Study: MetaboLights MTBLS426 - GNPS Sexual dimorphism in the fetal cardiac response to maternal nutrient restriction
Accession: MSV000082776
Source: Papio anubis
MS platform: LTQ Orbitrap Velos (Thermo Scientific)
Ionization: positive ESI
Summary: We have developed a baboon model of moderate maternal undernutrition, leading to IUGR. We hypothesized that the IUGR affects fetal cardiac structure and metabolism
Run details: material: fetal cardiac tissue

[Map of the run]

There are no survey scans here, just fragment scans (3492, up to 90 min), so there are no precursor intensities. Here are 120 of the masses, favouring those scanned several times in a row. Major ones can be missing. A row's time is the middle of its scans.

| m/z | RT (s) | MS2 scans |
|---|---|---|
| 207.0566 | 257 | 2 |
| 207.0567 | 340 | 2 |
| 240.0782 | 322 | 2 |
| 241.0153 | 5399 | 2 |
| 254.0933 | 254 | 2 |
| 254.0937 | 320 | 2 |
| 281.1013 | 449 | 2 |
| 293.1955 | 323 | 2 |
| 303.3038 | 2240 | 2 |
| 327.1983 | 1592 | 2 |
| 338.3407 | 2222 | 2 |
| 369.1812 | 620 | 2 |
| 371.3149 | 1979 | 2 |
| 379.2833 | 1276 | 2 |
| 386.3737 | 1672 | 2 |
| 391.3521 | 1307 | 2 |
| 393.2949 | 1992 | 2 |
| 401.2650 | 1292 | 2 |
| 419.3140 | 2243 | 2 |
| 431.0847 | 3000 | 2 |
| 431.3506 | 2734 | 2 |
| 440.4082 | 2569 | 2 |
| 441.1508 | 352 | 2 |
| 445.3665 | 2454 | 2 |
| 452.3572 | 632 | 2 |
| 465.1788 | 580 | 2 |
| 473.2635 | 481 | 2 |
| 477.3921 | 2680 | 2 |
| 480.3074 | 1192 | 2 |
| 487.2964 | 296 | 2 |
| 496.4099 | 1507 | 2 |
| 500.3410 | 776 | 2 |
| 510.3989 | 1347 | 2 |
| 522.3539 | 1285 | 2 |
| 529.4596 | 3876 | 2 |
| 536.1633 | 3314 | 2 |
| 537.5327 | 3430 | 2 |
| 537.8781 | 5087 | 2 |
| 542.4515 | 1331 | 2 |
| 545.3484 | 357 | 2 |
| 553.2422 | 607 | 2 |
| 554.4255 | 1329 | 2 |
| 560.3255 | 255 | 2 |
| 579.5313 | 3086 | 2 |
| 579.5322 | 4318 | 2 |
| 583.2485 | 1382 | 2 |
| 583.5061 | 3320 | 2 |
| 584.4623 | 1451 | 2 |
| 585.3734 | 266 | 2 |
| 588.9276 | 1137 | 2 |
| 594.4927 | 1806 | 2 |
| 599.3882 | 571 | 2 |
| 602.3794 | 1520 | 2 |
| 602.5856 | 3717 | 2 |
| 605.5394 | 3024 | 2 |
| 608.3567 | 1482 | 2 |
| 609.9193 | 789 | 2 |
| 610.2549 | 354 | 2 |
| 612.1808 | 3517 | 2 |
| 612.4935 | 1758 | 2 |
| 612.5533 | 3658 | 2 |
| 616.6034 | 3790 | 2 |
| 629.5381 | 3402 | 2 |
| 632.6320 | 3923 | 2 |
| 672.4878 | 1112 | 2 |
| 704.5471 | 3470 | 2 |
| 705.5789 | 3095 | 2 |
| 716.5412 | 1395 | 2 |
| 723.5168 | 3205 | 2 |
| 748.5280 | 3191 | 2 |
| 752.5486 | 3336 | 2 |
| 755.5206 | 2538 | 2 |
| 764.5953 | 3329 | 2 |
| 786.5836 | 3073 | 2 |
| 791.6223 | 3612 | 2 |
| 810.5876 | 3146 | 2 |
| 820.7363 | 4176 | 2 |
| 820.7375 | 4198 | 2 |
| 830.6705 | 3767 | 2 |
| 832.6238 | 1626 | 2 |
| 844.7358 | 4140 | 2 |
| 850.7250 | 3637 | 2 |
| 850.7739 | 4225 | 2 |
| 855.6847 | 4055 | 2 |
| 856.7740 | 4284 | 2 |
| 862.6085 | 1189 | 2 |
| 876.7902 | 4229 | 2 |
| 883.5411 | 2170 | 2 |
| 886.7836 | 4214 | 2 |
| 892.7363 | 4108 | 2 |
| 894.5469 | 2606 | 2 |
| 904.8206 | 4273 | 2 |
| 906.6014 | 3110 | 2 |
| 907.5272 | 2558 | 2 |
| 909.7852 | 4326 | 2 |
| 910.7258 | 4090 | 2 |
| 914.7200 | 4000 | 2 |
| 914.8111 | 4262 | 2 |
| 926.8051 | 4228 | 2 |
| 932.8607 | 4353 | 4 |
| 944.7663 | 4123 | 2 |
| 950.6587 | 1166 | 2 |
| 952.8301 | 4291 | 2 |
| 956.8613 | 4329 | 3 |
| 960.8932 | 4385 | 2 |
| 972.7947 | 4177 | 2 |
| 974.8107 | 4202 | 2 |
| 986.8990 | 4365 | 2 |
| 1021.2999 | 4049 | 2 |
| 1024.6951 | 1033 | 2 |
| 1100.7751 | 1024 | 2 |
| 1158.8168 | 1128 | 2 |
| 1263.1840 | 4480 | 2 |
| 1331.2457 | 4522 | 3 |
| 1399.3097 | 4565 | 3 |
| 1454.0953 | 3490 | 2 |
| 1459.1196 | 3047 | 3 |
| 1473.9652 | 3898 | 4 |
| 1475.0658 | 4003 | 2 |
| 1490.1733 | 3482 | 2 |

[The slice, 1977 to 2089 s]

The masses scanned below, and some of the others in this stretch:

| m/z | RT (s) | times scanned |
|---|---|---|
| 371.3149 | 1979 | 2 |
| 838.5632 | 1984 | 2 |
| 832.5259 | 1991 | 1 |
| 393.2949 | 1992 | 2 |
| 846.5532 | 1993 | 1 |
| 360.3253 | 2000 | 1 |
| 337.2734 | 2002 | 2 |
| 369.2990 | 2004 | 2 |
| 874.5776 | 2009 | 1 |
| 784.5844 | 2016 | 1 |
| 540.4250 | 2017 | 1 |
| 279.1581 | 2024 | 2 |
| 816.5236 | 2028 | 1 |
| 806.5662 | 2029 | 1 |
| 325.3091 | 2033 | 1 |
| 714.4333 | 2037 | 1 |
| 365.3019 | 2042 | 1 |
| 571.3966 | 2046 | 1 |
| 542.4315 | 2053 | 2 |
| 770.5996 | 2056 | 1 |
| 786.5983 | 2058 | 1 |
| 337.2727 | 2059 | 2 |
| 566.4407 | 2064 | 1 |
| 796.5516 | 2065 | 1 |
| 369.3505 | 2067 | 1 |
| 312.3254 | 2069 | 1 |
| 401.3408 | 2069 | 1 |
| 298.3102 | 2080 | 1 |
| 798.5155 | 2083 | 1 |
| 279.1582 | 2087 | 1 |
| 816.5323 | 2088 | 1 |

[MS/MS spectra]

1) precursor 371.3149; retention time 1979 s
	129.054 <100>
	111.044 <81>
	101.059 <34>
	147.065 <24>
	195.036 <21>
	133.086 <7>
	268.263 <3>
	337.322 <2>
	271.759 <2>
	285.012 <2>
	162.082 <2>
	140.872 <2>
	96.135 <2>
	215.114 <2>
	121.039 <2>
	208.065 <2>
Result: [M+H]+ of C22H42O4; best candidate, uncertain: Di(2-ethylhexyl) adipate, CCCCC(CC)COC(=O)CCCCC(=O)OCC(CC)CCCC. Likely class: Fatty Acyls.
Peak assignments: 147.065 = C6H11O4+ | 129.054 = C6H9O3+ | 111.044 = C6H7O2+ | 101.059 = C5H9O2+
Possible structures for C22H42O4 [M+H]+ (probability): Di(2-ethylhexyl) adipate, CCCCC(CC)COC(=O)CCCCC(=O)OCC(CC)CCCC, p=65% | Dioctyl adipate, CCCCCCCCOC(=O)CCCCC(=O)OCCCCCCCC, p=11% | none of these, p=24%

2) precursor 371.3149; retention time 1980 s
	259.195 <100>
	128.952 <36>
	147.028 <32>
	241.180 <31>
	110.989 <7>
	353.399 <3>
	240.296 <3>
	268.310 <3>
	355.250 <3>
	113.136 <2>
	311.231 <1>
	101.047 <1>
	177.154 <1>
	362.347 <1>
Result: Ion formula C22H43O4+; adduct and structure open. This scan alone may not settle the call. Much of the strong signal is not assigned to this ion.

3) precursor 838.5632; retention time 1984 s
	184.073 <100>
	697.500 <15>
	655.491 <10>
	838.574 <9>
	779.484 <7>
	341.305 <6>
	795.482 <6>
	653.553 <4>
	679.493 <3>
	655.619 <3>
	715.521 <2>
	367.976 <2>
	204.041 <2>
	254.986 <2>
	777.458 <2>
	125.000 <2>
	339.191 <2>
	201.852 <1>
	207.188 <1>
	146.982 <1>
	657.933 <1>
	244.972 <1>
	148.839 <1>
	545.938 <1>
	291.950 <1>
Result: Ion formula probably C46H81NO10P+.
Peak assignments: 779.484 = C43H72O10P+ loss of C3H9N | 653.553 = C43H73O4+ | 341.305 = C21H41O3+ | 184.073 = C5H15NO4P+

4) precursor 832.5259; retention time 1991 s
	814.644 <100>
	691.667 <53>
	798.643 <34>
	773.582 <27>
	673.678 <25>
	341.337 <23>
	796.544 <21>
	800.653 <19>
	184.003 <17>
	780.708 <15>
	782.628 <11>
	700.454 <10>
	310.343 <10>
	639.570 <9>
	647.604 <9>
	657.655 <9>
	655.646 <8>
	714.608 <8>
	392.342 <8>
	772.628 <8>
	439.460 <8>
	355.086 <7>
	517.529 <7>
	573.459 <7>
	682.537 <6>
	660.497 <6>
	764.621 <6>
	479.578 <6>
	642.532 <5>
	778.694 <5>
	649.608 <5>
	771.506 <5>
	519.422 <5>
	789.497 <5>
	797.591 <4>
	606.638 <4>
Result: Ion formula probably C43H79NO12P+. This scan alone may not settle the call. Much of the strong signal is not assigned to this ion.

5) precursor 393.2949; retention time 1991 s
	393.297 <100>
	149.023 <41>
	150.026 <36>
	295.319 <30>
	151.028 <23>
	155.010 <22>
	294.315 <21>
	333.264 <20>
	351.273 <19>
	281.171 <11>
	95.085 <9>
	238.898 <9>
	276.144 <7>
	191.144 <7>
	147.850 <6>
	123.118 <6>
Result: Ion formula probably C22H42NaO4+. The call may need more than this one scan.

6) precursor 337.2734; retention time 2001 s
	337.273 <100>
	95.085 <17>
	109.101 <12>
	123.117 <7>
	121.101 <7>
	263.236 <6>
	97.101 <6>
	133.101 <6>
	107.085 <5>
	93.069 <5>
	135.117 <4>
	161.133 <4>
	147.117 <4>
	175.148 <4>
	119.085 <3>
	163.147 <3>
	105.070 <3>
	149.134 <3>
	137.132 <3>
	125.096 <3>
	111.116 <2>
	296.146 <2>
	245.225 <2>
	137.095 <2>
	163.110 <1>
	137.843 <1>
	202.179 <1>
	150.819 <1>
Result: Likely the lipid MG 18:2 (C21H38O4, [M+H-H2O]+).
Peak assignments: 337.273 = C21H37O3+ (precursor) | 263.236 = C18H31O+ loss of C3H6O2 | 245.225 = C18H29+ loss of C3H8O3 | 175.148 = C13H19+ | 163.147 = C12H19+ | 161.133 = C12H17+ | 147.117 = C11H15+ | 137.132 = C10H17+ | 137.095 = C9H13O+ | 135.117 = C10H15+ | 133.101 = C10H13+ | 125.096 = C8H13O+ | 123.117 = C9H15+ | 121.101 = C9H13+ | 119.085 = C9H11+ | 111.116 = C8H15+ | 109.101 = C8H13+ | 107.085 = C8H11+ | 105.070 = C8H9+ | 97.101 = C7H13+ | 95.085 = C7H11+ | 93.069 = C7H9+

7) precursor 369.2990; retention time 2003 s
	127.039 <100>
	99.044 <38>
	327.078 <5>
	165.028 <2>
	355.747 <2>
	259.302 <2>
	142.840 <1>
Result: C22H41O4+; most likely C22H40O4 as [M+H]+. No structure assigned. Likely class: Fatty Acyls.
Peak assignments: 127.039 = C6H7O3+ | 99.044 = C5H7O2+
Possible structures for C22H40O4 [M+H]+ (probability): dioctyl hex-3-enedioate, CCCCCCCCOC(=O)CC=CCC(=O)OCCCCCCCC, p=10% | dioctyl (Z)-2,3-dimethylbut-2-enedioate, CCCCCCCCOC(=O)C(C)=C(C)C(=O)OCCCCCCCC, p=6% | bis(2-ethylhexyl) 2-methylidenepentanedioate, C=C(CCC(=O)OCC(CC)CCCC)C(=O)OCC(CC)CCCC, p=3% | none of these, p=81%

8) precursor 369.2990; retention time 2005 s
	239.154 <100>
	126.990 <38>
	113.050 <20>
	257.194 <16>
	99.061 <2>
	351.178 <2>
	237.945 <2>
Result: Ion formula C22H41O4+; adduct and structure open. This scan alone may not settle the call. Much of the strong signal is not assigned to this ion.

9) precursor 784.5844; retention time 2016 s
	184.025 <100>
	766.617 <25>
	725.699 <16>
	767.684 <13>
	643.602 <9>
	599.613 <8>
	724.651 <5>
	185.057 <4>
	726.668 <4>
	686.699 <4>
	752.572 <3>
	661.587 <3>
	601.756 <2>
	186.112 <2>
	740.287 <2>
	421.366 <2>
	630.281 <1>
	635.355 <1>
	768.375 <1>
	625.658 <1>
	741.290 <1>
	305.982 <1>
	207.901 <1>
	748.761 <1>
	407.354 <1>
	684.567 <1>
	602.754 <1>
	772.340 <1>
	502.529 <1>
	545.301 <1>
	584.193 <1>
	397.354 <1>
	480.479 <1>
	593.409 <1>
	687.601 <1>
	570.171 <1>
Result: Ion formula probably C44H83NO8P+.

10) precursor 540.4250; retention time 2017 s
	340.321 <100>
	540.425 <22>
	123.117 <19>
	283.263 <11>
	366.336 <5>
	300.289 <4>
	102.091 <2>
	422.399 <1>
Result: C31H58NO6+; most likely C31H57NO6 as [M+H]+. No structure assigned. Likely class: Fatty Acyls.
Peak assignments: 540.425 = C31H58NO6+ (precursor) | 366.336 = C23H44NO2+ | 340.321 = C21H42NO2+ | 300.289 = C18H38NO2+ | 283.263 = C18H35O2+ | 123.117 = C9H15+
Possible structures for C31H57NO6 [M+H]+ (probability): CCCCCCCCCCCCCCCC(=O)OCCN1C(C)(C)CC(OC(=O)CCC(=O)O)CC1(C)C (in silico), p=22% | none of these, p=78%

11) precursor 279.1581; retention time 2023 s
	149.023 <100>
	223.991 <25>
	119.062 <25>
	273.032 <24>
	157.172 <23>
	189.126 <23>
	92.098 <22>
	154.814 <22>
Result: C16H23O4+; most likely C16H22O4 as [M+H]+. No structure assigned.

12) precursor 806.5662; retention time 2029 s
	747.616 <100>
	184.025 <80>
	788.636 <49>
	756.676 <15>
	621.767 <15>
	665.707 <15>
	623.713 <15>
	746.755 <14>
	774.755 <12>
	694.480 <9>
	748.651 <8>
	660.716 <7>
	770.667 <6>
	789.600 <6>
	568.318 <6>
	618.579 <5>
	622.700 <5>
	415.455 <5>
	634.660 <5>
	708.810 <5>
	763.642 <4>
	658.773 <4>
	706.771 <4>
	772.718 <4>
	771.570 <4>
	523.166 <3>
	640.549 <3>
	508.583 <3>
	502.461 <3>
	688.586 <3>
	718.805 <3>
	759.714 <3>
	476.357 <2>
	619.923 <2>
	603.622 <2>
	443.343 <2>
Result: Ion formula probably C46H81NO8P+. Much of the strong signal is not assigned to this ion.

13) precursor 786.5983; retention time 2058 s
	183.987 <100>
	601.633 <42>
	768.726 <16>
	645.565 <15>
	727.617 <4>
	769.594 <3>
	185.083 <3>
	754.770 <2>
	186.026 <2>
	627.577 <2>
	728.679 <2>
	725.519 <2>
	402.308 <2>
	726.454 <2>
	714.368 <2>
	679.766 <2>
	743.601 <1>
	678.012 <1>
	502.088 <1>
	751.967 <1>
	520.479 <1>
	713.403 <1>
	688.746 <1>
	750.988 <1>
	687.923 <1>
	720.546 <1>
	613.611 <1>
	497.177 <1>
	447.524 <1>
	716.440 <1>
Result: Ion formula probably C44H85NO8P+.

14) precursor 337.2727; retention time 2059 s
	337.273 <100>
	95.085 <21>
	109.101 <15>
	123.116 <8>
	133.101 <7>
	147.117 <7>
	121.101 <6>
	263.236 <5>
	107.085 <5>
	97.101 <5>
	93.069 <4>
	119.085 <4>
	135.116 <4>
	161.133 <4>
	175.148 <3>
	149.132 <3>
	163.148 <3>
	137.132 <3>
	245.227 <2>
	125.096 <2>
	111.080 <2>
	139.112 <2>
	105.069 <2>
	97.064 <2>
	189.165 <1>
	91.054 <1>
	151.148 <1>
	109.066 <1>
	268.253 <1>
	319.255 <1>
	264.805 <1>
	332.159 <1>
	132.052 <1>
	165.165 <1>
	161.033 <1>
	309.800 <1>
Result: Likely the lipid MG 18:2 (C21H38O4, [M+H-H2O]+).
Peak assignments: 337.273 = C21H37O3+ (precursor) | 263.236 = C18H31O+ loss of C3H6O2 | 245.227 = C18H29+ loss of C3H8O3 | 175.148 = C13H19+ | 163.148 = C12H19+ | 161.133 = C12H17+ | 151.148 = C11H19+ | 149.132 = C11H17+ | 147.117 = C11H15+ | 139.112 = C9H15O+ | 137.132 = C10H17+ | 135.116 = C10H15+ | 133.101 = C10H13+ | 125.096 = C8H13O+ | 123.116 = C9H15+ | 121.101 = C9H13+ | 119.085 = C9H11+ | 111.080 = C7H11O+ | 109.101 = C8H13+ | 109.066 = C7H9O+ | 107.085 = C8H11+ | 105.069 = C8H9+ | 97.101 = C7H13+ | 97.064 = C6H9O+ | 95.085 = C7H11+ | 93.069 = C7H9+ | 91.054 = C7H7+

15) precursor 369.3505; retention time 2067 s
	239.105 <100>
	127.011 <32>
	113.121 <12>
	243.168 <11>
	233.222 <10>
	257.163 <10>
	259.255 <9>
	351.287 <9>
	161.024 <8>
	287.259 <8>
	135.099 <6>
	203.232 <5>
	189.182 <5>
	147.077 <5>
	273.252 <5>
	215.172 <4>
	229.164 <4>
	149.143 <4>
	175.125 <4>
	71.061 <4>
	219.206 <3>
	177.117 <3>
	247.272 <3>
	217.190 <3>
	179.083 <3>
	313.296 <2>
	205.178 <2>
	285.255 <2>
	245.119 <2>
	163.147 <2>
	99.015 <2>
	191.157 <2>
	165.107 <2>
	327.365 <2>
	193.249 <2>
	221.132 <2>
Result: Ion formula C27H45+; adduct and structure open. This scan alone may not settle the call. Much of the strong signal is not assigned to this ion.

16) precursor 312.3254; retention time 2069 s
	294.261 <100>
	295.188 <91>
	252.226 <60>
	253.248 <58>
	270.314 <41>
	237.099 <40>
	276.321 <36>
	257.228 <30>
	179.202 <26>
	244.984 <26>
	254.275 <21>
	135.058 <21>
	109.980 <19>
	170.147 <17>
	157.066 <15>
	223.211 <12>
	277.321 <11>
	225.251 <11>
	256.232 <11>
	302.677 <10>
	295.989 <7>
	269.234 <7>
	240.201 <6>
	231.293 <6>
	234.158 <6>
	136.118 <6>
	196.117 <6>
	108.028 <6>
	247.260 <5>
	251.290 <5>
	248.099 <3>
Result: Ion formula probably C20H42NO+. Much of the strong signal is not assigned to this ion.

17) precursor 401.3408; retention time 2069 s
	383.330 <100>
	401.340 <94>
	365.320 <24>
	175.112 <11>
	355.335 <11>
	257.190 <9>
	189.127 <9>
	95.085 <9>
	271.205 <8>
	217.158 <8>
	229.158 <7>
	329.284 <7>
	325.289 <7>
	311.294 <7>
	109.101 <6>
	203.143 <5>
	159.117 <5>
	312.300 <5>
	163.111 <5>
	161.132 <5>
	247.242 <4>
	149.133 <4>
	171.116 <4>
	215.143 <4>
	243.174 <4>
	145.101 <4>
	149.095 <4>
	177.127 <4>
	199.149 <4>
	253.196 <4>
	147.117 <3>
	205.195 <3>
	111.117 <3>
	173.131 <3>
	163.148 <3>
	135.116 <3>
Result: Ion formula C27H45O2+; adduct and structure open. Likely class: Steroids and steroid derivatives.
Peak assignments: 401.340 = C27H45O2+ (precursor) | 383.330 = C27H43O+ loss of H2O | 365.320 = C27H41+ loss of 2 H2O | 355.335 = C26H43+ loss of CH2O2 | 329.284 = C23H37O+ loss of C4H8O | 325.289 = C24H37+ loss of C3H8O2 | 311.294 = C20H39O2+ loss of C7H6 | 271.205 = C19H27O+ | 257.190 = C18H25O+ | 247.242 = C18H31+ | 229.158 = C16H21O+ | 217.158 = C15H21O+ | 215.143 = C15H19O+ | 203.143 = C14H19O+ | 189.127 = C13H17O+ | 175.112 = C12H15O+ | 171.116 = C13H15+ | 163.111 = C11H15O+ | 161.132 = C12H17+ | 159.117 = C12H15+ | 149.133 = C11H17+ | 109.101 = C8H13+ | 95.085 = C7H11+

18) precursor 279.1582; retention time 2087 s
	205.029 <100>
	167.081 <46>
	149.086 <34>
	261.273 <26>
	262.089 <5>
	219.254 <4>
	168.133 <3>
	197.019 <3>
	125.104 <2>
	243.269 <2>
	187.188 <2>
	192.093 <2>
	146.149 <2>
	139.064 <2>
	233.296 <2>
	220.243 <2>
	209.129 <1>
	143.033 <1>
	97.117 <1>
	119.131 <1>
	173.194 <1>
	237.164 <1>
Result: Ion formula probably C16H23O4+. This scan alone may not settle the call. Much of the strong signal is not assigned to this ion.

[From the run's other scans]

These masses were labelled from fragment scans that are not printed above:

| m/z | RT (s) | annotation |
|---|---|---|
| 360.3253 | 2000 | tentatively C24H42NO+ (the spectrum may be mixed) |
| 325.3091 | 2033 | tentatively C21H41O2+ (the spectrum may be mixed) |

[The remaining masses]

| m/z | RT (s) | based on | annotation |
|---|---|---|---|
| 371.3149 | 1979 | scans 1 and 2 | tentatively Di(2-ethylhexyl) adipate, C22H42O4 [M+H]+, usually a lab contaminant |
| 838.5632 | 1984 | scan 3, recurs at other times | tentatively C46H81NO10P+ (perhaps background, or a peak's tail) |
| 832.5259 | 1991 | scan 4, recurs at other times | tentatively C43H79NO12P+ (the spectrum may be mixed) (perhaps background, or a peak's tail) |
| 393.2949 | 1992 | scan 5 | tentatively C22H42NaO4+ |
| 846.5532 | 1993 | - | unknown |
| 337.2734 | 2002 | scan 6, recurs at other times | likely MG 18:2, C21H38O4 [M+H-H2O]+ (perhaps background, or a peak's tail) |
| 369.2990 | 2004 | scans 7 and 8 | probably C22H40O4 [M+H]+ |
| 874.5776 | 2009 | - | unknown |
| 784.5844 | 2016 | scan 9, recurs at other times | tentatively C44H83NO8P+ (perhaps background, or a peak's tail) |
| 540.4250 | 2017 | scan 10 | probably C31H57NO6 [M+H]+ |
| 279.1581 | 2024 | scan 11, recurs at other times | probably C16H22O4 [M+H]+ (perhaps background, or a peak's tail) |
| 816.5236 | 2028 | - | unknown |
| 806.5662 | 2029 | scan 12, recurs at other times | tentatively C46H81NO8P+ (the spectrum may be mixed) (perhaps background, or a peak's tail) |
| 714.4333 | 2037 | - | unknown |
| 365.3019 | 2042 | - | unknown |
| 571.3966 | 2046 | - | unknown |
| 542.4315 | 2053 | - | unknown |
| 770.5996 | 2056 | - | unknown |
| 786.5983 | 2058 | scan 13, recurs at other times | tentatively C44H85NO8P+ (perhaps background, or a peak's tail) |
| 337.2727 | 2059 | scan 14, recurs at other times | likely MG 18:2, C21H38O4 [M+H-H2O]+ (perhaps background, or a peak's tail) |
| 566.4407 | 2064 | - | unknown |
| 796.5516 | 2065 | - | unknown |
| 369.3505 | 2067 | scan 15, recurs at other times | probably C27H45+ (the spectrum may be mixed) (perhaps background, or a peak's tail) |
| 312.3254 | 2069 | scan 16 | tentatively C20H42NO+ (the spectrum may be mixed) |
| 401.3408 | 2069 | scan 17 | C27H45O2+ |
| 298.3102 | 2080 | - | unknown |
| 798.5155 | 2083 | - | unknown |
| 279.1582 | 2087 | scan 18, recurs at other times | tentatively C16H23O4+ (the spectrum may be mixed) (perhaps background, or a peak's tail) |
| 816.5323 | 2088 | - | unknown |